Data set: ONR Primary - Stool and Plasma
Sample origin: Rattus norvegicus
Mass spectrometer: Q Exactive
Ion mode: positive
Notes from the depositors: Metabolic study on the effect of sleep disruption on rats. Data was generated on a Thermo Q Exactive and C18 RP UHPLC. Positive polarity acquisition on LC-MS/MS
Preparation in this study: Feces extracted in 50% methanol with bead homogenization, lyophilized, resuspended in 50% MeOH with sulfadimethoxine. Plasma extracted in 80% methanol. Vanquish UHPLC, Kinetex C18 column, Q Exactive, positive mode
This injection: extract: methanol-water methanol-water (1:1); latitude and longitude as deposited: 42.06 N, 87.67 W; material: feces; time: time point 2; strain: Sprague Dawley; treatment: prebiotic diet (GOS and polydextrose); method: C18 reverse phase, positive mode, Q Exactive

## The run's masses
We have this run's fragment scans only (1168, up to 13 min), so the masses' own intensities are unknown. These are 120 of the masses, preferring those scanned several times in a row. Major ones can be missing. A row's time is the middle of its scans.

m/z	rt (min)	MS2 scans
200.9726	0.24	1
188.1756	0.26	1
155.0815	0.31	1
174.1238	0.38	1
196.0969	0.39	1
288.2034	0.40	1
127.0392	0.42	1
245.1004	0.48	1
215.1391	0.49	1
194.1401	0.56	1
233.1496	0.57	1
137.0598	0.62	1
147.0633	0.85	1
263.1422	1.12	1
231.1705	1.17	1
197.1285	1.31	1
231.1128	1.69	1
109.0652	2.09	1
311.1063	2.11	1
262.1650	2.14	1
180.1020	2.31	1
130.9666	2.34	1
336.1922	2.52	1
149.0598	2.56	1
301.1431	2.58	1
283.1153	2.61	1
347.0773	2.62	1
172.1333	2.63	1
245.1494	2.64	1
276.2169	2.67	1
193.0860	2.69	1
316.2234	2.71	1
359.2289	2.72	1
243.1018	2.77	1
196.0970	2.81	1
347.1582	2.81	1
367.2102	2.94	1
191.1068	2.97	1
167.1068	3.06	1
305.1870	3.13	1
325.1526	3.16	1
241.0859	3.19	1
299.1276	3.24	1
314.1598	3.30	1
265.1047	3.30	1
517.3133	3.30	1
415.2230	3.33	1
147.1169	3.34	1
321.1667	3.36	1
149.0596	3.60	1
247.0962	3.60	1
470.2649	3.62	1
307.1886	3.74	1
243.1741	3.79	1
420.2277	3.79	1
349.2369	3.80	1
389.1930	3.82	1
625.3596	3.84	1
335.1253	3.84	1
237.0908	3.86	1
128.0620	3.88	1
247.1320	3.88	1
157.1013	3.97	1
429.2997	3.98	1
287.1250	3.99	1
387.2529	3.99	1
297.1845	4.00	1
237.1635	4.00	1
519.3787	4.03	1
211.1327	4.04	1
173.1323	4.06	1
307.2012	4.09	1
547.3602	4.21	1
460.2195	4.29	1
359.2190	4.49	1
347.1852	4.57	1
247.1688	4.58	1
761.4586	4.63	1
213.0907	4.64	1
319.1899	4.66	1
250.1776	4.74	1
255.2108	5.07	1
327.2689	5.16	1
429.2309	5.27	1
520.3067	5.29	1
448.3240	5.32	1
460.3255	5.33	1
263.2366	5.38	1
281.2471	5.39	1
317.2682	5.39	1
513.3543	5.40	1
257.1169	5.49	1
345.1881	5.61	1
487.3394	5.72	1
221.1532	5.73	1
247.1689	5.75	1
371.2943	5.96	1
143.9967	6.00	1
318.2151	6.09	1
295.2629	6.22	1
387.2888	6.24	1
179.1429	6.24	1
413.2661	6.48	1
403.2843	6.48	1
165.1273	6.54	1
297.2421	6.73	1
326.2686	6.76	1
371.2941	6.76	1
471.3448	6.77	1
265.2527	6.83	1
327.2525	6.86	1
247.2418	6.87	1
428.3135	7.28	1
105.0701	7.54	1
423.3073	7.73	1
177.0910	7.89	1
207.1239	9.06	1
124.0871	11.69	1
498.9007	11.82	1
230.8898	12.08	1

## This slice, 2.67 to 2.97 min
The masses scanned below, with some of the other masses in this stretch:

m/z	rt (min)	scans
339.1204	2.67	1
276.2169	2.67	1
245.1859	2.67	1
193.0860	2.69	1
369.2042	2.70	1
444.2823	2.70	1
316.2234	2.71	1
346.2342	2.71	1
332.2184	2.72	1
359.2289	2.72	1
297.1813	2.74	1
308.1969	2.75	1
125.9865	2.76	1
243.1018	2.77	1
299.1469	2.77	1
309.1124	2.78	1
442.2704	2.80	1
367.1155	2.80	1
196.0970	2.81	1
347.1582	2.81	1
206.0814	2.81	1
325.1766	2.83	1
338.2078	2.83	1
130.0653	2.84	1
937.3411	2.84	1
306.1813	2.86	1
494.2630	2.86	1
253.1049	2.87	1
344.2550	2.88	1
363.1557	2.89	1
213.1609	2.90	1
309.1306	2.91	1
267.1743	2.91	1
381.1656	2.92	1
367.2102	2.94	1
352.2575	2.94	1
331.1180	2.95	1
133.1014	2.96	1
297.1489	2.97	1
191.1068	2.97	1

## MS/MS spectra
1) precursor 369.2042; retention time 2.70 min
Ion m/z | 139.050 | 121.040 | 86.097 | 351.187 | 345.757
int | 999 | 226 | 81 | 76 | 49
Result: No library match. No formula scored well. Low-mass fragments fit 139.050 C6H7N2O2+, 86.097 C5H12N+.

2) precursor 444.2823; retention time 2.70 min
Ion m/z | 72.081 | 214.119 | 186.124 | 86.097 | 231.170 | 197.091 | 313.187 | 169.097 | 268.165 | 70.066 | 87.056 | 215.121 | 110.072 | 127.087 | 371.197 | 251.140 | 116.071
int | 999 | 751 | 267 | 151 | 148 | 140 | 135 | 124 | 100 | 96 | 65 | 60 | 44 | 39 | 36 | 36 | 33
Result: C20H38N5O6+; most likely C20H37N5O6 as [M+H]+. No structure assigned.
Peaks:
- 313.187 C14H25N4O4+ (C6H13NO2 lost)
- 268.165 C13H22N3O3+ (C7H16N2O3 lost)
- 231.170 C11H23N2O3+
- 214.119 C9H16N3O3+
- 186.124 C8H16N3O2+
- 169.097 C8H13N2O2+
- 110.072 C5H8N3+
- 87.056 C3H7N2O+
- 86.097 C5H12N+
- 72.081 C4H10N+
- 70.066 C4H8N+

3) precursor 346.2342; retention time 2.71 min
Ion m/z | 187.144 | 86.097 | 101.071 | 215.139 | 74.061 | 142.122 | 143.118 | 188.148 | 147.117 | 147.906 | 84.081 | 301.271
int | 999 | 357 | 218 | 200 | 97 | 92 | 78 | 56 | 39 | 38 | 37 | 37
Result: Tentatively Thr-Ile-Leu, CCC(C)C(NC(=O)C(N)C(C)O)C(=O)NC(CC(C)C)C(=O)O or a related isomer (C16H31N3O5, [M+H]+). Class: Polypeptides.
Candidates for C16H31N3O5 [M+H]+, with the chance of each:
- Thr-Ile-Leu, CCC(C)C(NC(=O)C(N)C(C)O)C(=O)NC(CC(C)C)C(=O)O, p=0.09
- Thr-Ile-Ile, CCC(C)C(NC(=O)C(NC(=O)C(N)C(C)O)C(C)CC)C(=O)O, p=0.05
- Thr-Leu-Leu, CC(C)CC(NC(=O)C(CC(C)C)NC(=O)C(N)C(C)O)C(=O)O, p=0.05
- Thr-Leu-Ile, CCC(C)C(NC(=O)C(CC(C)C)NC(=O)C(N)C(C)O)C(=O)O, p=0.04
- something else, p=0.77
Peaks:
- 215.139 C10H19N2O3+ (C6H13NO2 lost)
- 187.144 C9H19N2O2+ (C7H13NO3 lost)
- 143.118 C7H15N2O+
- 142.122 C8H16NO+
- 101.071 C4H9N2O+
- 86.097 C5H12N+
- 74.061 C3H8NO+

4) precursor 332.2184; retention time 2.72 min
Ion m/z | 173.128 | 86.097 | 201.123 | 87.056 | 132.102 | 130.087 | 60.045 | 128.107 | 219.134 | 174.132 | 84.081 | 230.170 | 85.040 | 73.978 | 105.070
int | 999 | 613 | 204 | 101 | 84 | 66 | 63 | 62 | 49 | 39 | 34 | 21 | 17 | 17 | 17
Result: C15H30N3O5+; most likely C15H29N3O5 as [M+H]+. No structure assigned. Class: Carboxylic acids and derivatives.
Candidates for C15H29N3O5 [M+H]+, with the chance of each:
- Ser-Ile-Ile, CCC(C)C(NC(=O)C(NC(=O)C(N)CO)C(C)CC)C(=O)O, p=0.16
- Ser-Ile-Leu, CCC(C)C(NC(=O)C(N)CO)C(=O)NC(CC(C)C)C(=O)O, p=0.10
- Ser-Leu-Leu, CC(C)CC(NC(=O)C(CC(C)C)NC(=O)C(N)CO)C(=O)O, p=0.04
- Ser-Leu-Ile, CCC(C)C(NC(=O)C(CC(C)C)NC(=O)C(N)CO)C(=O)O, p=0.04
- something else, p=0.66
Peaks:
- 219.134 C9H19N2O4+ (C6H11NO lost)
- 201.123 C9H17N2O3+ (C6H13NO2 lost)
- 173.128 C8H17N2O2+ (C7H13NO3 lost)
- 132.102 C6H14NO2+
- 130.087 C6H12NO2+
- 128.107 C7H14NO+
- 87.056 C3H7N2O+
- 86.097 C5H12N+
- 60.045 C2H6NO+

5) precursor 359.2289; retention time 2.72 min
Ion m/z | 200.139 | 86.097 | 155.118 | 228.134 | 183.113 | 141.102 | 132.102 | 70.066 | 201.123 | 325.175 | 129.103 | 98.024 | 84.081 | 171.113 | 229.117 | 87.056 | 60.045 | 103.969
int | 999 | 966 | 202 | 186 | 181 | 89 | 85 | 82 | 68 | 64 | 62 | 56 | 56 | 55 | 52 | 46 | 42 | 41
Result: Tentatively Asn-Leu-Ile, CCC(C)C(NC(=O)C(CC(C)C)NC(=O)C(N)CC(N)=O)C(=O)O or a related isomer (C16H30N4O5, [M+H]+). Class: Polypeptides.
Peaks:
- 228.134 C10H18N3O3+ (C6H13NO2 lost)
- 201.123 C9H17N2O3+ (C7H14N2O2 lost)
- 200.139 C9H18N3O2+ (C7H13NO3 lost)
- 183.113 C9H15N2O2+ (C7H16N2O3 lost)
- 171.113 C8H15N2O2+ (C8H16N2O3 lost)
- 155.118 C8H15N2O+
- 141.102 C7H13N2O+
- 132.102 C6H14NO2+
- 129.103 C6H13N2O+
- 98.024 C4H4NO2+
- 87.056 C3H7N2O+
- 86.097 C5H12N+
- 84.081 C5H10N+
- 70.066 C4H8N+
- 60.045 C2H6NO+

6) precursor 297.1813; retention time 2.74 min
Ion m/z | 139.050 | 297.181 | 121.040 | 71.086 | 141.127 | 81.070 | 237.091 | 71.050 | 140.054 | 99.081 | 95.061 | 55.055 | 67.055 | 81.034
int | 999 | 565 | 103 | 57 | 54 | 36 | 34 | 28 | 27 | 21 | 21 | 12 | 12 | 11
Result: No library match. Candidate ion formulas, none certain: C15H25N2O4+, score 0.50. The first would be C15H24N2O4 as [M+H]+. If C15H25N2O4+: assigned product ions: 141.127 C9H17O+, 139.050 C6H7N2O2+, 121.040 C6H5N2O+, 71.086 C5H11+.

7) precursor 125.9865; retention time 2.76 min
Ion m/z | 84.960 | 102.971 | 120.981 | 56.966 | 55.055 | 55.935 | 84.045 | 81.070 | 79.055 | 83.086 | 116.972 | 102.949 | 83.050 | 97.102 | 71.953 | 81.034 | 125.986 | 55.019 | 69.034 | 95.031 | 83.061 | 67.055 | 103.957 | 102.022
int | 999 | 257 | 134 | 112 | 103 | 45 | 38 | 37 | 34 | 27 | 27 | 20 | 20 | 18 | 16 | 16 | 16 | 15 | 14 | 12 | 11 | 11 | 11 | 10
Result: Reads as calcium adduct ion (CaC3H4NO2+).

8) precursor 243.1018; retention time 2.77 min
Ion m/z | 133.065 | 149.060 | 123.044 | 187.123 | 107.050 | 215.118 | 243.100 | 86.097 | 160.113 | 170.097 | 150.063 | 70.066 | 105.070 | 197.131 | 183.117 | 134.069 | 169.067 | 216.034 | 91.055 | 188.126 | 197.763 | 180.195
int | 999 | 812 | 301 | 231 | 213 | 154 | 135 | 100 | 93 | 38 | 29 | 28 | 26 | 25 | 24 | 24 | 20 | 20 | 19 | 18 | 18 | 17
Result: [M+H]+ of C15H14O3, probably Equol, Oc1ccc(C2COc3cc(O)ccc3C2)cc1. Class: Isoflavonoids.
Candidates for C15H14O3 [M+H]+, with the chance of each:
- Equol, Oc1ccc(C2COc3cc(O)ccc3C2)cc1, p=0.78
- 7,4'-Dihydroxyflavan, Oc1ccc(C2CCc3ccc(O)cc3O2)cc1, p=0.04
- something else, p=0.18
Peaks:
- 243.100 precursor
- 149.060 C9H9O2+ (C6H6O lost)
- 133.065 C9H9O+ (C6H6O2 lost)
- 123.044 C7H7O2+ (C8H8O lost)
- 107.050 C7H7O+ hydroxybenzyl

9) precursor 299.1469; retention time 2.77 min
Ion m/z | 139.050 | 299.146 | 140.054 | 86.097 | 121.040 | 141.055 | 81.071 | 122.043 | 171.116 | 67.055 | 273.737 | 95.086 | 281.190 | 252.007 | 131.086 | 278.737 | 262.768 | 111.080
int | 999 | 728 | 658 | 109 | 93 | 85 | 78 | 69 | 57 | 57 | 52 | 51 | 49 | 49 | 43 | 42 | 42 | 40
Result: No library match. No formula scored well. Low-mass fragments fit 139.050 C6H7N2O2+, 95.086 C7H11+, 86.097 C5H12N+, 81.071 C6H9+.

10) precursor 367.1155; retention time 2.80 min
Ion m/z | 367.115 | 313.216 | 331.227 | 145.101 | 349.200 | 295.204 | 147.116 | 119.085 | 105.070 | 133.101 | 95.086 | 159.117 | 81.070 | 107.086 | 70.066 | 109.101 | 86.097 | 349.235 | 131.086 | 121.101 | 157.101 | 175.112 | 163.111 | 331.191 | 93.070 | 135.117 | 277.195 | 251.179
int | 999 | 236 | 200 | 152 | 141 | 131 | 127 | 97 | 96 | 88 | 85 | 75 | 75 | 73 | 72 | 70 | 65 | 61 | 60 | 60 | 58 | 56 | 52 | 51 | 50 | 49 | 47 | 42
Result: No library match. No formula scored well. Low-mass fragments fit 159.117 C12H15+, 157.101 C12H13+, 145.101 C11H13+, 135.117 C10H15+, 133.101 C10H13+, 131.086 C10H11+, 121.101 C9H13+, 119.085 C9H11+, 109.101 C8H13+, 107.086 C8H11+, 105.070 C8H9+, 95.086 C7H11+, 93.070 C7H9+, 86.097 C5H12N+, 81.070 C6H9+, 70.066 C4H8N+.

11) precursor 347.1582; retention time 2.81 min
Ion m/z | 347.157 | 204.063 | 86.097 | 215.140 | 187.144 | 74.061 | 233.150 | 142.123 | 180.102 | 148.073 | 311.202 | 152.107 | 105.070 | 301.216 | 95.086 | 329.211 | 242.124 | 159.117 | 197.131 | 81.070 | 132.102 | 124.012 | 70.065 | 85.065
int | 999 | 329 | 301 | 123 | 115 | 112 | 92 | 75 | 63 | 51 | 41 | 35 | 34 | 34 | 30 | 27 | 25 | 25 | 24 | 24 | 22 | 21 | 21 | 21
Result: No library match. No formula scored well. Low-mass fragments fit 159.117 C12H15+, 152.107 C9H14NO+, 142.123 C8H16NO+, 132.102 C6H14NO2+, 105.070 C8H9+, 95.086 C7H11+, 86.097 C5H12N+, 85.065 C5H9O+, 81.070 C6H9+, 74.061 C3H8NO+, 70.065 C4H8N+.

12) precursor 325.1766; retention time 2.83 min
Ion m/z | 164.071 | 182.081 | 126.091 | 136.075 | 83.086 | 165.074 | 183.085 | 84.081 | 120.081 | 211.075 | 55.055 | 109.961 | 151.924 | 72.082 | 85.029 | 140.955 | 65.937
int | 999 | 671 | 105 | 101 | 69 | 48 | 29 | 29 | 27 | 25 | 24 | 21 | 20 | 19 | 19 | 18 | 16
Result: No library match. Candidate ion formulas, none certain: C16H25N2O5+, score 0.12. Low-mass fragments fit 126.091 C7H12NO+, 83.086 C6H11+.

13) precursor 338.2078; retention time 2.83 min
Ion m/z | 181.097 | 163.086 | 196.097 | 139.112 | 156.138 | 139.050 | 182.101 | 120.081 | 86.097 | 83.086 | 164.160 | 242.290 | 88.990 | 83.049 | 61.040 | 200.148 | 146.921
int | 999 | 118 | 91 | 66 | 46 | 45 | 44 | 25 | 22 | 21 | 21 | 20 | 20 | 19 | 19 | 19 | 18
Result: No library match. Candidate ion formulas, none certain: C17H28N3O4+, score 0.26. Low-mass fragments fit 139.112 C9H15O+.

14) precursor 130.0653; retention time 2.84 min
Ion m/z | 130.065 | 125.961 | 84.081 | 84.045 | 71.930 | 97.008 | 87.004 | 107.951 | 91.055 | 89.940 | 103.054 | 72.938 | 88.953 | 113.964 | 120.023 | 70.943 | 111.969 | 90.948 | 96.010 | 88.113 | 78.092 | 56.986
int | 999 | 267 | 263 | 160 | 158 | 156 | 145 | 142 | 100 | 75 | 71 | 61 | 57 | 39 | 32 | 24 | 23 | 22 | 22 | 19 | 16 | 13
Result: Ion formula probably C9H8N+. This scan alone may not settle the call. Some main peaks are unassigned, so the spectrum may be mixed.

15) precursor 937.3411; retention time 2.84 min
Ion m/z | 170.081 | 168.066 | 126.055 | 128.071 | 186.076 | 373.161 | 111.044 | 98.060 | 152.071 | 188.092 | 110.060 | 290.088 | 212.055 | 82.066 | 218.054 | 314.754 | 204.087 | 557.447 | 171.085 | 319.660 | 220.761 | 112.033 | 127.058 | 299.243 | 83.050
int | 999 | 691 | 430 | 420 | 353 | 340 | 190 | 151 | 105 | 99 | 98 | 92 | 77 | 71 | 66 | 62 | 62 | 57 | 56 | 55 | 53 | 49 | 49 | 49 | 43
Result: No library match. No formula scored well. Low-mass fragments fit 168.066 C8H10NO3+, 152.071 C8H10NO2+, 128.071 C6H10NO2+, 126.055 C6H8NO2+, 111.044 C6H7O2+, 110.060 C6H8NO+, 98.060 C5H8NO+, 82.066 C5H8N+.

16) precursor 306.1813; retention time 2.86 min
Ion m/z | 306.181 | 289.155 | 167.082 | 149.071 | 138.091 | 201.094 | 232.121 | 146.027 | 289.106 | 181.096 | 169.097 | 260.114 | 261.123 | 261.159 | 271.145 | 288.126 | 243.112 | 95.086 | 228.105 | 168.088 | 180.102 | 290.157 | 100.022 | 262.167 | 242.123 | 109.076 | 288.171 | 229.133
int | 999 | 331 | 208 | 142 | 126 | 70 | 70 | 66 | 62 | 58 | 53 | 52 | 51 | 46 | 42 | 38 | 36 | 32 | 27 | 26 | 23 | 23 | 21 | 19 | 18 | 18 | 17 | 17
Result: Ion formula probably C16H24N3O3+.
Peaks:
- 306.181 precursor
- 289.155 C16H21N2O3+ (NH3 lost)
- 288.171 C16H22N3O2+ (H2O lost)
- 271.145 C16H19N2O2+ (H2O + NH3 lost)
- 261.123 C14H17N2O3+ (C2H7N lost)
- 232.121 C13H16N2O2+•
- 180.102 C10H14NO2+ (C6H10N2O lost)
- 169.097 C8H13N2O2+ (C8H11NO lost)
- 167.082 C8H11N2O2+ (C8H13NO lost)
- 149.071 C8H9N2O+ (C8H15NO2 lost)
- 138.091 C8H12NO+ (C8H12N2O2 lost)
- 109.076 C6H9N2+ (C10H15NO3 lost)
- 95.086 C7H11+

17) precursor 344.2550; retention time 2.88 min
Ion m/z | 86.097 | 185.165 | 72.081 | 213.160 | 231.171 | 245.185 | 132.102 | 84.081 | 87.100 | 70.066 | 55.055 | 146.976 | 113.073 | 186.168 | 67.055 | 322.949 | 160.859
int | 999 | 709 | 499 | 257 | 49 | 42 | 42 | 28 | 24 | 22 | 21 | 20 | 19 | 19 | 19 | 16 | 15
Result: C17H34N3O4+; most likely C17H33N3O4 as [M+H]+. No structure assigned.
Candidates for C17H33N3O4 [M+H]+, with the chance of each:
- Val-Ile-Ile, CCC(C)C(NC(=O)C(NC(=O)C(N)C(C)C)C(C)CC)C(=O)O, p=0.06
- Val-Ile-Leu, CCC(C)C(NC(=O)C(N)C(C)C)C(=O)NC(CC(C)C)C(=O)O, p=0.04
- Val-Leu-Ile, CCC(C)C(NC(=O)C(CC(C)C)NC(=O)C(N)C(C)C)C(=O)O, p=0.03
- something else, p=0.87
Peaks:
- 245.185 C12H25N2O3+ (C5H9NO lost)
- 231.171 C11H23N2O3+ (C6H11NO lost)
- 213.160 C11H21N2O2+ (C6H13NO2 lost)
- 185.165 C10H21N2O+ (C7H13NO3 lost)
- 132.102 C6H14NO2+
- 86.097 C5H12N+
- 72.081 C4H10N+

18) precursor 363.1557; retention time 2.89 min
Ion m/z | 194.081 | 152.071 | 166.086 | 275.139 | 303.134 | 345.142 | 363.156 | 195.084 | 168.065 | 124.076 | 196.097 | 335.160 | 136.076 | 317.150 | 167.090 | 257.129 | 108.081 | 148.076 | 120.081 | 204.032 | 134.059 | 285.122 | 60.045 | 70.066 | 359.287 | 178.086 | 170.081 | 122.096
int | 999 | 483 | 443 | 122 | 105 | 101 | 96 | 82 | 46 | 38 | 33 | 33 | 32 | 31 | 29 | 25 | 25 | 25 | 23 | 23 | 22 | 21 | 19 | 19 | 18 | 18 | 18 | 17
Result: Ion formula probably C18H23N2O6+.
Peaks:
- 363.156 precursor
- 303.134 C16H19N2O4+ (C2H4O2 lost)
- 275.139 C15H19N2O3+ (C3H4O3 lost)
- 194.081 C10H12NO3+ (C8H11NO3 lost)
- 168.065 C8H10NO3+ (C10H13NO3 lost)
- 166.086 C9H12NO2+ (C9H11NO4 lost)
- 152.071 C8H10NO2+

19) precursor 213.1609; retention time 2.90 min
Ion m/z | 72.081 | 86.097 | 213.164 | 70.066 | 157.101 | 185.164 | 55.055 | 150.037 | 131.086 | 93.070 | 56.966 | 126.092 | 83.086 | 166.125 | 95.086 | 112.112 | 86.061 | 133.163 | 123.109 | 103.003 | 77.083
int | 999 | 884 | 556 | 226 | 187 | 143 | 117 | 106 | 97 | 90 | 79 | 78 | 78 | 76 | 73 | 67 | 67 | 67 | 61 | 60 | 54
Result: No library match. No formula scored well. Low-mass fragments fit 126.092 C7H12NO+, 112.112 C7H14N+, 95.086 C7H11+, 93.070 C7H9+, 86.097 C5H12N+, 83.086 C6H11+, 72.081 C4H10N+.

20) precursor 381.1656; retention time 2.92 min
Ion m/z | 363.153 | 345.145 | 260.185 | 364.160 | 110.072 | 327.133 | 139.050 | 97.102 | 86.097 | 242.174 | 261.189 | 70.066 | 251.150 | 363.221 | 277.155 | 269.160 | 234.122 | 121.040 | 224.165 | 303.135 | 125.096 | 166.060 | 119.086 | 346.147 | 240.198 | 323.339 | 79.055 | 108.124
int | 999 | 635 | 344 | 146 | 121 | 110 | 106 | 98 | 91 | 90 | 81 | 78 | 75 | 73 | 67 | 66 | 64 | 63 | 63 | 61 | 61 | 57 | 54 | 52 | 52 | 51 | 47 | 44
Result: Ion formula probably C18H25N2O7+. This ion alone may not settle the call.

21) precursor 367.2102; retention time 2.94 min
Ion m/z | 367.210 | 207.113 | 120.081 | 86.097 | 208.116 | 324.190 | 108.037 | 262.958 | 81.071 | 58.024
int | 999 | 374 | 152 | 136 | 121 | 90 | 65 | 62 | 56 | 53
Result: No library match. No formula scored well. Low-mass fragments fit 120.081 C8H10N+, 86.097 C5H12N+.

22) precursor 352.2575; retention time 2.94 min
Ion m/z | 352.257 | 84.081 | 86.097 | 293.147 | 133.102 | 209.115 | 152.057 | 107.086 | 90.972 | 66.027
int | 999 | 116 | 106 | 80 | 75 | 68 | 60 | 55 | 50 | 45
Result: C17H35N3NaO3+; most likely C17H35N3O3 as [M+Na]+. No structure assigned. Class: Carboxylic acids and derivatives. This ion alone may not settle the call.
Peaks:
- 352.257 precursor
- 209.115 C10H18NaO3+ (C7H17N3 lost)
- 133.102 C10H13+
- 107.086 C8H11+
- 86.097 C5H12N+
- 84.081 C5H10N+

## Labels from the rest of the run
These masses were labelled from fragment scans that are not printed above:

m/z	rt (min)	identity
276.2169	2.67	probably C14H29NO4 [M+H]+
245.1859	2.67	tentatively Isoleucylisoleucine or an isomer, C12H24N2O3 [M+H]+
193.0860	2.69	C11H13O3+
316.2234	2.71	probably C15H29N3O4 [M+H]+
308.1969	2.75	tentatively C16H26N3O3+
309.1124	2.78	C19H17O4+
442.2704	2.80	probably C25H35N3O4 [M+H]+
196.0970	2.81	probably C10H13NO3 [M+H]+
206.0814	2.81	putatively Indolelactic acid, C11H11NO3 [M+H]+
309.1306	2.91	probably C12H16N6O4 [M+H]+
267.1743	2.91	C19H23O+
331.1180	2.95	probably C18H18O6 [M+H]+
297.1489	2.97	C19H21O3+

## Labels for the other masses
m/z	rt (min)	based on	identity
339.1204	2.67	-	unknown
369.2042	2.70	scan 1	unknown
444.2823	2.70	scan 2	probably C20H37N5O6 [M+H]+
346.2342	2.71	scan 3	tentatively Thr-Ile-Leu or an isomer, C16H31N3O5 [M+H]+
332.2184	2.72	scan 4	probably C15H29N3O5 [M+H]+
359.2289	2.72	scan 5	tentatively Asn-Leu-Ile or an isomer, C16H30N4O5 [M+H]+
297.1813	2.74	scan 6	unknown
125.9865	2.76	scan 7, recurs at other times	probably a calcium adduct ion (perhaps background, or a peak's tail)
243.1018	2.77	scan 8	likely Equol, C15H14O3 [M+H]+
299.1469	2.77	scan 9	unknown
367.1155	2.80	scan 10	unknown
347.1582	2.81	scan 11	unknown
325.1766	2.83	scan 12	unknown
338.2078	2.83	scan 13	unknown
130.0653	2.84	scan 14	tentatively C9H8N+ (the spectrum may be mixed)
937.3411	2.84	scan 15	unknown
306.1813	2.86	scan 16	tentatively C16H24N3O3+
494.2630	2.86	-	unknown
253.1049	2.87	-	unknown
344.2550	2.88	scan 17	probably C17H33N3O4 [M+H]+
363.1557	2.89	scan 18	tentatively C18H23N2O6+
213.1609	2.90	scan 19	unknown
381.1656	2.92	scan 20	tentatively C18H25N2O7+
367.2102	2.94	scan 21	unknown
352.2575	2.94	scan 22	probably C17H35N3O3 [M+Na]+
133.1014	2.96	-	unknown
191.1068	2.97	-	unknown